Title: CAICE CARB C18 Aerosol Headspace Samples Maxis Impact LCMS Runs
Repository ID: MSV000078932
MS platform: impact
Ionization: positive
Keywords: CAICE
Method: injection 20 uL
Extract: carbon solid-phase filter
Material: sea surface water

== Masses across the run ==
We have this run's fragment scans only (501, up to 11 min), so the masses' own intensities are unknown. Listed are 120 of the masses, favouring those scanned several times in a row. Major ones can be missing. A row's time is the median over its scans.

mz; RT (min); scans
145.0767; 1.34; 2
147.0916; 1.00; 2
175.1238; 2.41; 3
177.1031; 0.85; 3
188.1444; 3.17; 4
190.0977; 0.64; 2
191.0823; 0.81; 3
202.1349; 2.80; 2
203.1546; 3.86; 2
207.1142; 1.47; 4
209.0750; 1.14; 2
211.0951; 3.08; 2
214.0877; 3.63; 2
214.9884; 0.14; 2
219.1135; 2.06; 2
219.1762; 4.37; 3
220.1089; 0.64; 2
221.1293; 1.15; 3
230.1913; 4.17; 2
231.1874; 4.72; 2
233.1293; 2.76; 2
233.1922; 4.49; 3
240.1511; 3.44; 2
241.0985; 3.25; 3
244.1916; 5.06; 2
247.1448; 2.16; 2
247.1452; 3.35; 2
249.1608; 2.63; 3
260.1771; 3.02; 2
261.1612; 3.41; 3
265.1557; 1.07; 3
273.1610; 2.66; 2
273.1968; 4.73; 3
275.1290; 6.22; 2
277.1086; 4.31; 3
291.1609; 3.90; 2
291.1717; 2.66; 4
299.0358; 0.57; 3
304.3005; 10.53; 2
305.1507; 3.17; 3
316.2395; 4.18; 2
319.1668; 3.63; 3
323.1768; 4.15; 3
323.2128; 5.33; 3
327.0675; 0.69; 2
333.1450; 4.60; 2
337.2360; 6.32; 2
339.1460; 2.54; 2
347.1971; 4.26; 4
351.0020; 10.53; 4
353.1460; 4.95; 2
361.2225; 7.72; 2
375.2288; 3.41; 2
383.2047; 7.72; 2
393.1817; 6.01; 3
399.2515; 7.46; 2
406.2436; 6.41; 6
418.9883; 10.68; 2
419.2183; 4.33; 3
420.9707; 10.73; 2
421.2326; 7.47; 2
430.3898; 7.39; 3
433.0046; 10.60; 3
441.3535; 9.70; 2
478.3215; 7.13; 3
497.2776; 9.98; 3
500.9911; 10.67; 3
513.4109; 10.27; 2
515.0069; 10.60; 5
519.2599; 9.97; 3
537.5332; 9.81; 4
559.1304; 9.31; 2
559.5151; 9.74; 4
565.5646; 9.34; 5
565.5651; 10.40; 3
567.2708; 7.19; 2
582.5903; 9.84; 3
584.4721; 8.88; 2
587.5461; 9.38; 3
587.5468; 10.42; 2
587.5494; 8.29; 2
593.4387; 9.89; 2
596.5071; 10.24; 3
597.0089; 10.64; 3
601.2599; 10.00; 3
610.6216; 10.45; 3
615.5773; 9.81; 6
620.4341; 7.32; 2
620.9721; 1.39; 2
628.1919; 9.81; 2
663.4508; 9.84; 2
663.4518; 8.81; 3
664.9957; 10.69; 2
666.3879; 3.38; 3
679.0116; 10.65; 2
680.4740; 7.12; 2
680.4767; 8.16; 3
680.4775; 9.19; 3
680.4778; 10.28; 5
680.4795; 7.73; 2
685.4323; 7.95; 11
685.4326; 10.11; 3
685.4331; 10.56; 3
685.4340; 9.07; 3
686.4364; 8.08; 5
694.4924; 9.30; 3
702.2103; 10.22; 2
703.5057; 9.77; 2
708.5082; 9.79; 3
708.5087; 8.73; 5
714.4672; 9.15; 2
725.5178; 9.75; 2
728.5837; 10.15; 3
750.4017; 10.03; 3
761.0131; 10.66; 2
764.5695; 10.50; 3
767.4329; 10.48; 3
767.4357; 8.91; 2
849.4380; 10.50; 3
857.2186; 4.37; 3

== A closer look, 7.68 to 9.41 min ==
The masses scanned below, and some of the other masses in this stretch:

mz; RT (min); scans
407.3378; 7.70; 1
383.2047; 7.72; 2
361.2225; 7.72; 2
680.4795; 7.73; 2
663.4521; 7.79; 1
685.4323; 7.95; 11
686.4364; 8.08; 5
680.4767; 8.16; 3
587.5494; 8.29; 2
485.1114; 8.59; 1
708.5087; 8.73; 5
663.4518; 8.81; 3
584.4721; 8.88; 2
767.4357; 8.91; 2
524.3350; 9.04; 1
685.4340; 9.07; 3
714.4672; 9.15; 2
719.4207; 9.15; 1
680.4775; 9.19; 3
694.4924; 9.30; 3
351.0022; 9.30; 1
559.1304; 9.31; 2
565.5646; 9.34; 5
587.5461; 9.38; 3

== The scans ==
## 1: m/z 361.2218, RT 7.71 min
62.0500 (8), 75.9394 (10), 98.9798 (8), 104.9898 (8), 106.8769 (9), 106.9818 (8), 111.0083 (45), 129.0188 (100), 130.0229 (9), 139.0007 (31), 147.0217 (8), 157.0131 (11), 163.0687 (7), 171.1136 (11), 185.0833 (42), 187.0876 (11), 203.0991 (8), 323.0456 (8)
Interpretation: Tentatively Tributyl citrate, CCCCOC(=O)CC(O)(CC(=O)OCCCC)C(=O)OCCCC (C18H32O7, [M+H]+). Class: Carboxylic acids and derivatives.
Structure candidates for C18H32O7 [M+H]+, most likely first: Tributyl citrate, CCCCOC(=O)CC(O)(CC(=O)OCCCC)C(=O)OCCCC: 57% | CCCCOC(=O)CC(O)(CC(=O)OCC(C)C)C(=O)OCCCC: 15% | tris(2-methylpropyl) 2-hydroxypropane-1,2,3-tricarboxylate, CC(C)COC(=O)CC(O)(CC(=O)OCC(C)C)C(=O)OCC(C)C: 11% | CCCCOC(=O)CC(O)(CC(=O)OCC(C)C)C(=O)OCC(C)C: 6% | other: 11%
Peak formulas, by exact mass: m/z 157.0131 C6H5O5+ | m/z 129.0188 C5H5O4+ | m/z 111.0083 C5H3O3+

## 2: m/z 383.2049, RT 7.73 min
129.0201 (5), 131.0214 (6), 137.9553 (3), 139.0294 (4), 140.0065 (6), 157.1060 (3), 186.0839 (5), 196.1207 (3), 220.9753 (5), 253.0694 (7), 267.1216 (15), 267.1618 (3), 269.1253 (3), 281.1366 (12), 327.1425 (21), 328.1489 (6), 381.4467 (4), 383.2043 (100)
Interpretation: Elutes with scan 1, and the two masses fit one molecule, C18H32O7, as [M+H]+ there and [M+Na]+ here. Tentatively Tributyl citrate, CCCCOC(=O)CC(O)(CC(=O)OCCCC)C(=O)OCCCC (C18H32O7, [M+Na]+).
Structure candidates for C18H32O7 [M+Na]+, most likely first: Tributyl citrate, CCCCOC(=O)CC(O)(CC(=O)OCCCC)C(=O)OCCCC: 61% | other: 39%
Peak formulas, by exact mass: m/z 383.2043 precursor | m/z 327.1425 C14H24NaO7+ (loss of C4H8) | m/z 267.1618 C15H23O4+ | m/z 267.1216 C12H20NaO5+ | m/z 253.0694 C10H14NaO6+ | m/z 129.0201 C5H5O4+

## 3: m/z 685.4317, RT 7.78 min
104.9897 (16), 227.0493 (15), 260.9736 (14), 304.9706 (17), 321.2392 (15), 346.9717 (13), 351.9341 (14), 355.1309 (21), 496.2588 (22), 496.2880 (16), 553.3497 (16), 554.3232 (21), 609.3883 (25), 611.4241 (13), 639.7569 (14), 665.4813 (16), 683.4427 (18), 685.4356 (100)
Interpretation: Tentative composition C42H63NaO4P+. This ion alone may not settle the call.

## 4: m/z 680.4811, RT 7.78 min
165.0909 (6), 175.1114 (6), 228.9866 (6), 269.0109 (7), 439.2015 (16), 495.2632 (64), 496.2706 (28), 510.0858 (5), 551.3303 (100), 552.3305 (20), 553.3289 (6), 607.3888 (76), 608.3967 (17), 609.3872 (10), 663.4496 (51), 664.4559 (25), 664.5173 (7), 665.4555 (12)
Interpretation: Tentative composition C42H67NO4P+. Class: Organic phosphoric acids and derivatives.
Peak formulas, by exact mass: m/z 663.4496 C42H64O4P+ (loss of NH3) | m/z 607.3888 C38H56O4P+ (loss of C4H11N) | m/z 551.3303 C34H48O4P+ | m/z 495.2632 C30H40O4P+ | m/z 439.2015 C26H32O4P+ | m/z 175.1114 C12H15O+

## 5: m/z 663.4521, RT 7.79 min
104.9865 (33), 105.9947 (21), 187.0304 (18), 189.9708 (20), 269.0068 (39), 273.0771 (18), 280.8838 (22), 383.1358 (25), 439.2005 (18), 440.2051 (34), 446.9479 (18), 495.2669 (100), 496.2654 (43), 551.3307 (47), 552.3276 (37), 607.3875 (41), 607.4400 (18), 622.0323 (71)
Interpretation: Tentatively Tris(2,4-di-tert-butylphenyl)phosphate, CC(C)(C)c1ccc(OP(=O)(Oc2ccc(C(C)(C)C)cc2C(C)(C)C)Oc2ccc(C(C)(C)C)cc2C(C)(C)C)c(C(C)(C)C)c1 or a related isomer (C42H63O4P, [M+H]+). Some main peaks are unassigned, so the spectrum may be mixed.

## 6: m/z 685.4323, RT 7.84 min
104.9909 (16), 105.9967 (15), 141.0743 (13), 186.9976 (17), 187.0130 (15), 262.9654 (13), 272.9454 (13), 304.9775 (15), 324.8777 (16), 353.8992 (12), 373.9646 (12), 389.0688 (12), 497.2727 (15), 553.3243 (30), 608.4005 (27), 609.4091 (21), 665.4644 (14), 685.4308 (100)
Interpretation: Tentative composition C42H63NaO4P+. This ion alone may not settle the call. Some main peaks are unassigned, so the spectrum may be mixed.

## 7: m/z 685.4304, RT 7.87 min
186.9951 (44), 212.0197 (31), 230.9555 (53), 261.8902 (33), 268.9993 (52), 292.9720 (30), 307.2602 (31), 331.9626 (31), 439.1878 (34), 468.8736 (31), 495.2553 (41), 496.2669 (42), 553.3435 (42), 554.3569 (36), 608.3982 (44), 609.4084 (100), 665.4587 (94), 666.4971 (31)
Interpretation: Tentative composition C42H63NaO4P+. This ion alone may not settle the call.

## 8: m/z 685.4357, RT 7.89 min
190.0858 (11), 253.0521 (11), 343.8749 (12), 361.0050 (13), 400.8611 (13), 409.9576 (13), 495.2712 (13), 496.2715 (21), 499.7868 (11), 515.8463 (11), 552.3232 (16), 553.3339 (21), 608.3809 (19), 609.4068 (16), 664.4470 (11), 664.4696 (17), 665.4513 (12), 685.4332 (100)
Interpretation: Tentative composition C42H63NaO4P+. This ion alone may not settle the call.

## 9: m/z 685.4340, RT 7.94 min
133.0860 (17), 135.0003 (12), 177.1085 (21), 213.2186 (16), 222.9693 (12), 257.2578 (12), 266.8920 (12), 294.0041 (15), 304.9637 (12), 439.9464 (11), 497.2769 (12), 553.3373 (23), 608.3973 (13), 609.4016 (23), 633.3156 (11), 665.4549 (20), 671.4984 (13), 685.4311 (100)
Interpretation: Tentative composition C42H63NaO4P+. This ion alone may not settle the call.

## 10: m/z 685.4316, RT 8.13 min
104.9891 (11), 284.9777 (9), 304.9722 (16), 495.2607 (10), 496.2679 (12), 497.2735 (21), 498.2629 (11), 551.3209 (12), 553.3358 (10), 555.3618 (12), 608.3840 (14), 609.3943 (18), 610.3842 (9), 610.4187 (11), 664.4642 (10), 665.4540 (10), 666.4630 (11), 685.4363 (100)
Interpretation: Tentative composition C42H63NaO4P+. This ion alone may not settle the call.

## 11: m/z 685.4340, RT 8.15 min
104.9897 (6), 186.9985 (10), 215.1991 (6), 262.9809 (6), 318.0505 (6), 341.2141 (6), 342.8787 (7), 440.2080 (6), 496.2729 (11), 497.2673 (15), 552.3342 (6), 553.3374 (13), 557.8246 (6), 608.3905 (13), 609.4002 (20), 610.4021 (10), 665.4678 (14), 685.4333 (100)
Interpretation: Tentative composition C42H63NaO4P+. This ion alone may not settle the call.

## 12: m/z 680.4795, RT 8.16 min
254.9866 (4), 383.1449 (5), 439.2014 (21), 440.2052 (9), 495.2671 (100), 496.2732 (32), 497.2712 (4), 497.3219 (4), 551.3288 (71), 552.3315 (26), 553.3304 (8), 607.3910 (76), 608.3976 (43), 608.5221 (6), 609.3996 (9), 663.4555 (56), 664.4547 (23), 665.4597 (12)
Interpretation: Tentative composition C42H67NO4P+. Class: Organic phosphoric acids and derivatives.
Peak formulas, by exact mass: m/z 664.4547 C41H63NO4P+ (loss of CH4) | m/z 663.4555 C42H64O4P+ (loss of NH3) | m/z 607.3910 C38H56O4P+ (loss of C4H11N) | m/z 551.3288 C34H48O4P+ | m/z 497.3219 C31H46O3P+ | m/z 495.2671 C30H40O4P+ | m/z 439.2014 C26H32O4P+ | m/z 383.1449 C22H24O4P+

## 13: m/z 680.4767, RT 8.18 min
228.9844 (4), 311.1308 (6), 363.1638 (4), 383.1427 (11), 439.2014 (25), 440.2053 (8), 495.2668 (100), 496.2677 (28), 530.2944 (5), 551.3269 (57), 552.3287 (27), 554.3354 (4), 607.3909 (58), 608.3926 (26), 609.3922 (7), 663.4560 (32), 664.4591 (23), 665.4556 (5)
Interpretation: Tentative composition C42H67NO4P+.
Peak formulas, by exact mass: m/z 663.4560 C42H64O4P+ (loss of NH3) | m/z 607.3909 C38H56O4P+ (loss of C4H11N) | m/z 551.3269 C34H48O4P+ | m/z 495.2668 C30H40O4P+ | m/z 439.2014 C26H32O4P+ | m/z 383.1427 C22H24O4P+

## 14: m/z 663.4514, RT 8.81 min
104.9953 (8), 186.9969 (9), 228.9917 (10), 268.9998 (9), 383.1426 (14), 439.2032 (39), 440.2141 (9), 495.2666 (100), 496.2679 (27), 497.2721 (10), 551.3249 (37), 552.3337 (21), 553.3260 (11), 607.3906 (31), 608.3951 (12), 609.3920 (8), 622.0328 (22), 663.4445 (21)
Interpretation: The ion is C42H64O4P+. Class: Organic phosphoric acids and derivatives.
Peak formulas, by exact mass: m/z 607.3906 C38H56O4P+ (loss of C4H8) | m/z 551.3249 C34H48O4P+ | m/z 495.2666 C30H40O4P+ | m/z 439.2032 C26H32O4P+ | m/z 383.1426 C22H24O4P+

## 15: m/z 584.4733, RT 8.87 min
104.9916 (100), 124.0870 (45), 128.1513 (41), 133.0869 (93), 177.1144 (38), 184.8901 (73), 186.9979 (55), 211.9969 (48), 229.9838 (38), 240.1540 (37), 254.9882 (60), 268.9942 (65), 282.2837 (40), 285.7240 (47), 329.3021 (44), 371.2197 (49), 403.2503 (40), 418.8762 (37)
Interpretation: Tentative composition C30H66NO9+. This scan alone may not settle the call. Some main peaks are unassigned, so the spectrum may be mixed.

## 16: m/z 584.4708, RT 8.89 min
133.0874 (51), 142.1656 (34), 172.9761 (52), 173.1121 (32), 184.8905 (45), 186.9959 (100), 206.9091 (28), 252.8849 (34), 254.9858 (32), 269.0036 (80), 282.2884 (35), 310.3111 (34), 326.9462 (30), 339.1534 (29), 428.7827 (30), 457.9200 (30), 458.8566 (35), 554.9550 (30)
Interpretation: Tentative composition C30H66NO9+. This scan alone may not settle the call. Some main peaks are unassigned, so the spectrum may be mixed.

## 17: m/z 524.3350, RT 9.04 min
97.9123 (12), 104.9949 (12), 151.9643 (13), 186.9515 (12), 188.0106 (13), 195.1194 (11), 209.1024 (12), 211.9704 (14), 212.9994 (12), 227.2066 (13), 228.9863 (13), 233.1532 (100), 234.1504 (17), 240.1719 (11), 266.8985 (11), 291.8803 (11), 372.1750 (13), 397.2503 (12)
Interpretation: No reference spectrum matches. Tentative formulas, best first: C25H51NO8P+, score 0.09.

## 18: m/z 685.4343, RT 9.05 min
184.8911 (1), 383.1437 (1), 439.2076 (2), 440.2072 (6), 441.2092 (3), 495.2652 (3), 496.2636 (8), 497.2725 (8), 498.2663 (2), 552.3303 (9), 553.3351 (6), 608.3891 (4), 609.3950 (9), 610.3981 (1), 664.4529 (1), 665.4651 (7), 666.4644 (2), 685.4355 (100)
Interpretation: Tentative composition C42H63NaO4P+. This ion alone may not settle the call.

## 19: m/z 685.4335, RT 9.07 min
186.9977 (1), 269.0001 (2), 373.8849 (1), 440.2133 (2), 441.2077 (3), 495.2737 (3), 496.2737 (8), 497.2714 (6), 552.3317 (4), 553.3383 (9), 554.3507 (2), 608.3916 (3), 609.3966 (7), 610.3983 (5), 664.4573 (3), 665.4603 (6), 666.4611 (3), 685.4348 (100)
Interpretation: Tentative composition C42H63NaO4P+. This ion alone may not settle the call.

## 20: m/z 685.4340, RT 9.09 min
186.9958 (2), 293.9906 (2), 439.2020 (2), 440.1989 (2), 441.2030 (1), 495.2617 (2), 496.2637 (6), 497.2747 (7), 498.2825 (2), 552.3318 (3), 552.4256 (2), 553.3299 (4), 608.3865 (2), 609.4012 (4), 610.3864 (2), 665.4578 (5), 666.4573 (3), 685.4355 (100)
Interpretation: Tentative composition C42H63NaO4P+. This ion alone may not settle the call.

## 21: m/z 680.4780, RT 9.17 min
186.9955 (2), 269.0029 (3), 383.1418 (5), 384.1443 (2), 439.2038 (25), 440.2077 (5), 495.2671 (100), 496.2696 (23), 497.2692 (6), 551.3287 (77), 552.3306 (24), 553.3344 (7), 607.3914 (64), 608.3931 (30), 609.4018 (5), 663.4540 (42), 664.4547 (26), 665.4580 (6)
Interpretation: Tentative composition C42H67NO4P+. Class: Organic phosphoric acids and derivatives.
Peak formulas, by exact mass: m/z 664.4547 C41H63NO4P+ (loss of CH4) | m/z 663.4540 C42H64O4P+ (loss of NH3) | m/z 609.4018 C38H58O4P+ (loss of C4H9N) | m/z 607.3914 C38H56O4P+ (loss of C4H11N) | m/z 551.3287 C34H48O4P+ | m/z 495.2671 C30H40O4P+ | m/z 439.2038 C26H32O4P+ | m/z 383.1418 C22H24O4P+

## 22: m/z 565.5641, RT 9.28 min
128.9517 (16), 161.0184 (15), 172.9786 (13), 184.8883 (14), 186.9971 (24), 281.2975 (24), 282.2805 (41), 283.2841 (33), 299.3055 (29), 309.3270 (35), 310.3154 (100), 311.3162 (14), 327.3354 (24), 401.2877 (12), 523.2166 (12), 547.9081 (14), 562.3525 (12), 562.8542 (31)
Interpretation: Tentative composition C36H73N2O2+. Some main peaks are unassigned, so the spectrum may be mixed.

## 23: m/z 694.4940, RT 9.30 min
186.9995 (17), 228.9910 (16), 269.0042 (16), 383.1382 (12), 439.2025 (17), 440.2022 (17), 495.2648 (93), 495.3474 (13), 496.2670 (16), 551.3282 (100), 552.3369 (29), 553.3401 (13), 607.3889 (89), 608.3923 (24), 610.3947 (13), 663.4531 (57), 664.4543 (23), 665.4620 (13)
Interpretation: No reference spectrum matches. Formula: undetermined. Neutral losses: CH5N to 663.4531.

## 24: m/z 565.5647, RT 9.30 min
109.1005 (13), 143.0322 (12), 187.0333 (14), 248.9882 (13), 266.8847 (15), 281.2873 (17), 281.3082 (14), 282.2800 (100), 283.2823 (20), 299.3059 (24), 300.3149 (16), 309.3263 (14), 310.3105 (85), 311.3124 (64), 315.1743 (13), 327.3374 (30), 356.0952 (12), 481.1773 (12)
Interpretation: Tentative composition C36H73N2O2+.
Structure candidates for C36H72N2O2 [M+H]+, most likely first: N-[2-(hexadecanoylamino)ethyl]octadecanamide, CCCCCCCCCCCCCCCCCC(=O)NCCNC(=O)CCCCCCCCCCCCCCC: 29% | N-[4-(hexadecanoylamino)butyl]hexadecanamide, CCCCCCCCCCCCCCCC(=O)NCCCCNC(=O)CCCCCCCCCCCCCCC: 10% | other: 61%
Peak formulas, by exact mass: m/z 327.3374 C20H43N2O+ | m/z 310.3105 C20H40NO+ | m/z 309.3263 C20H41N2+ | m/z 299.3059 C18H39N2O+ | m/z 282.2800 C18H36NO+ | m/z 281.2873 C19H37O+ | m/z 109.1005 C8H13+

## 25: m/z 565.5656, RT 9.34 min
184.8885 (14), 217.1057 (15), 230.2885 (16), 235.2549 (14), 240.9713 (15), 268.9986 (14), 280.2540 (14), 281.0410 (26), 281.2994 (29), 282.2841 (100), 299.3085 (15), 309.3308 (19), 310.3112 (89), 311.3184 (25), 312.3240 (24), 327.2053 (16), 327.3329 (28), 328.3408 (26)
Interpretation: Tentative composition C36H73N2O2+. Some main peaks are unassigned, so the spectrum may be mixed.

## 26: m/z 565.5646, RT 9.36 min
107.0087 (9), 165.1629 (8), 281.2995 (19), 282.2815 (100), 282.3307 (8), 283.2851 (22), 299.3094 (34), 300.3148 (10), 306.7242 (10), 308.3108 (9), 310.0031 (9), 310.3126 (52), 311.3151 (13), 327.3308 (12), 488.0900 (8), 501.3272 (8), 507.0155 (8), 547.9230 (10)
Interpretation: Tentative composition C36H73N2O2+. The call may need more than this one scan.
Structure candidates for C36H72N2O2 [M+H]+, most likely first: N-[2-(hexadecanoylamino)ethyl]octadecanamide, CCCCCCCCCCCCCCCCCC(=O)NCCNC(=O)CCCCCCCCCCCCCCC: 8% | CCCCCCCCCCCCCCCC(=O)NCCN(CC)C(=O)CCCCCCCCCCCCCCC (in silico): 4% | other: 88%
Peak formulas, by exact mass: m/z 310.3126 C20H40NO+ | m/z 282.2815 C18H36NO+ | m/z 165.1629 C12H21+

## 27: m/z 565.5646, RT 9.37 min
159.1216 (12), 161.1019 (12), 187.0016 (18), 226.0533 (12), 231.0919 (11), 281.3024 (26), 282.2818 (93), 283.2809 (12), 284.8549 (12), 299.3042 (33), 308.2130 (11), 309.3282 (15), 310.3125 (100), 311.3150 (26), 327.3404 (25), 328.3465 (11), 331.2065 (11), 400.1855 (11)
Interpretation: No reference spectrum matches. Tentative formulas, best first: C36H73N2O2+, score 0.21.

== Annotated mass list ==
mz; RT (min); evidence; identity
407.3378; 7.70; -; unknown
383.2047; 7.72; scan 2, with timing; probably [M+Na]+ of the molecule that gives 361.2225 (tentatively Tributyl citrate), usually a lab contaminant
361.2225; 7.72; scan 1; tentatively Tributyl citrate, C18H32O7 [M+H]+, usually a lab contaminant
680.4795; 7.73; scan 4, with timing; probably [M+NH4]+ of the molecule that gives 663.4521 (tentatively Tris(2,4-di-tert-butylphenyl)phosphate or an isomer), usually a lab contaminant
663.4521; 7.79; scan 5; tentatively Tris(2,4-di-tert-butylphenyl)phosphate or an isomer, C42H63O4P [M+H]+ (the spectrum may be mixed), usually a lab contaminant
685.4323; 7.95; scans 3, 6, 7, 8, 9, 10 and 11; tentatively C42H63NaO4P+
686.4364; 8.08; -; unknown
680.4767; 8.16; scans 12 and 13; tentatively C42H67NO4P+
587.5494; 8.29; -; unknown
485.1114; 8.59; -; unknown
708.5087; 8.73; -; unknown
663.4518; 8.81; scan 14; C42H64O4P+
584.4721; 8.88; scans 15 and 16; tentatively C30H66NO9+ (the spectrum may be mixed)
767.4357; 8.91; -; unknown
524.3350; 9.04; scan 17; unknown
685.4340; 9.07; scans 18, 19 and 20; tentatively C42H63NaO4P+
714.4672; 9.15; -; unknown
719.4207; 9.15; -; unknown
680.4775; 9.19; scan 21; tentatively C42H67NO4P+
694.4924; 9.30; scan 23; unknown
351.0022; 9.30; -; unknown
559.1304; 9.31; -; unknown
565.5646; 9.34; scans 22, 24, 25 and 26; tentatively C36H73N2O2+ (the spectrum may be mixed)
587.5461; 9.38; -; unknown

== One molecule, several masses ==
- At 7.72 min, 2 masses probably come from one molecule, tentatively Tributyl citrate (C18H32O7), usually a lab contaminant: 361.2225 [M+H]+ and 383.2047 [M+Na]+.
- At 7.79 min, 2 masses probably come from one molecule, tentatively Tris(2,4-di-tert-butylphenyl)phosphate or an isomer (C42H63O4P), usually a lab contaminant: 663.4521 [M+H]+ and 680.4795 [M+NH4]+.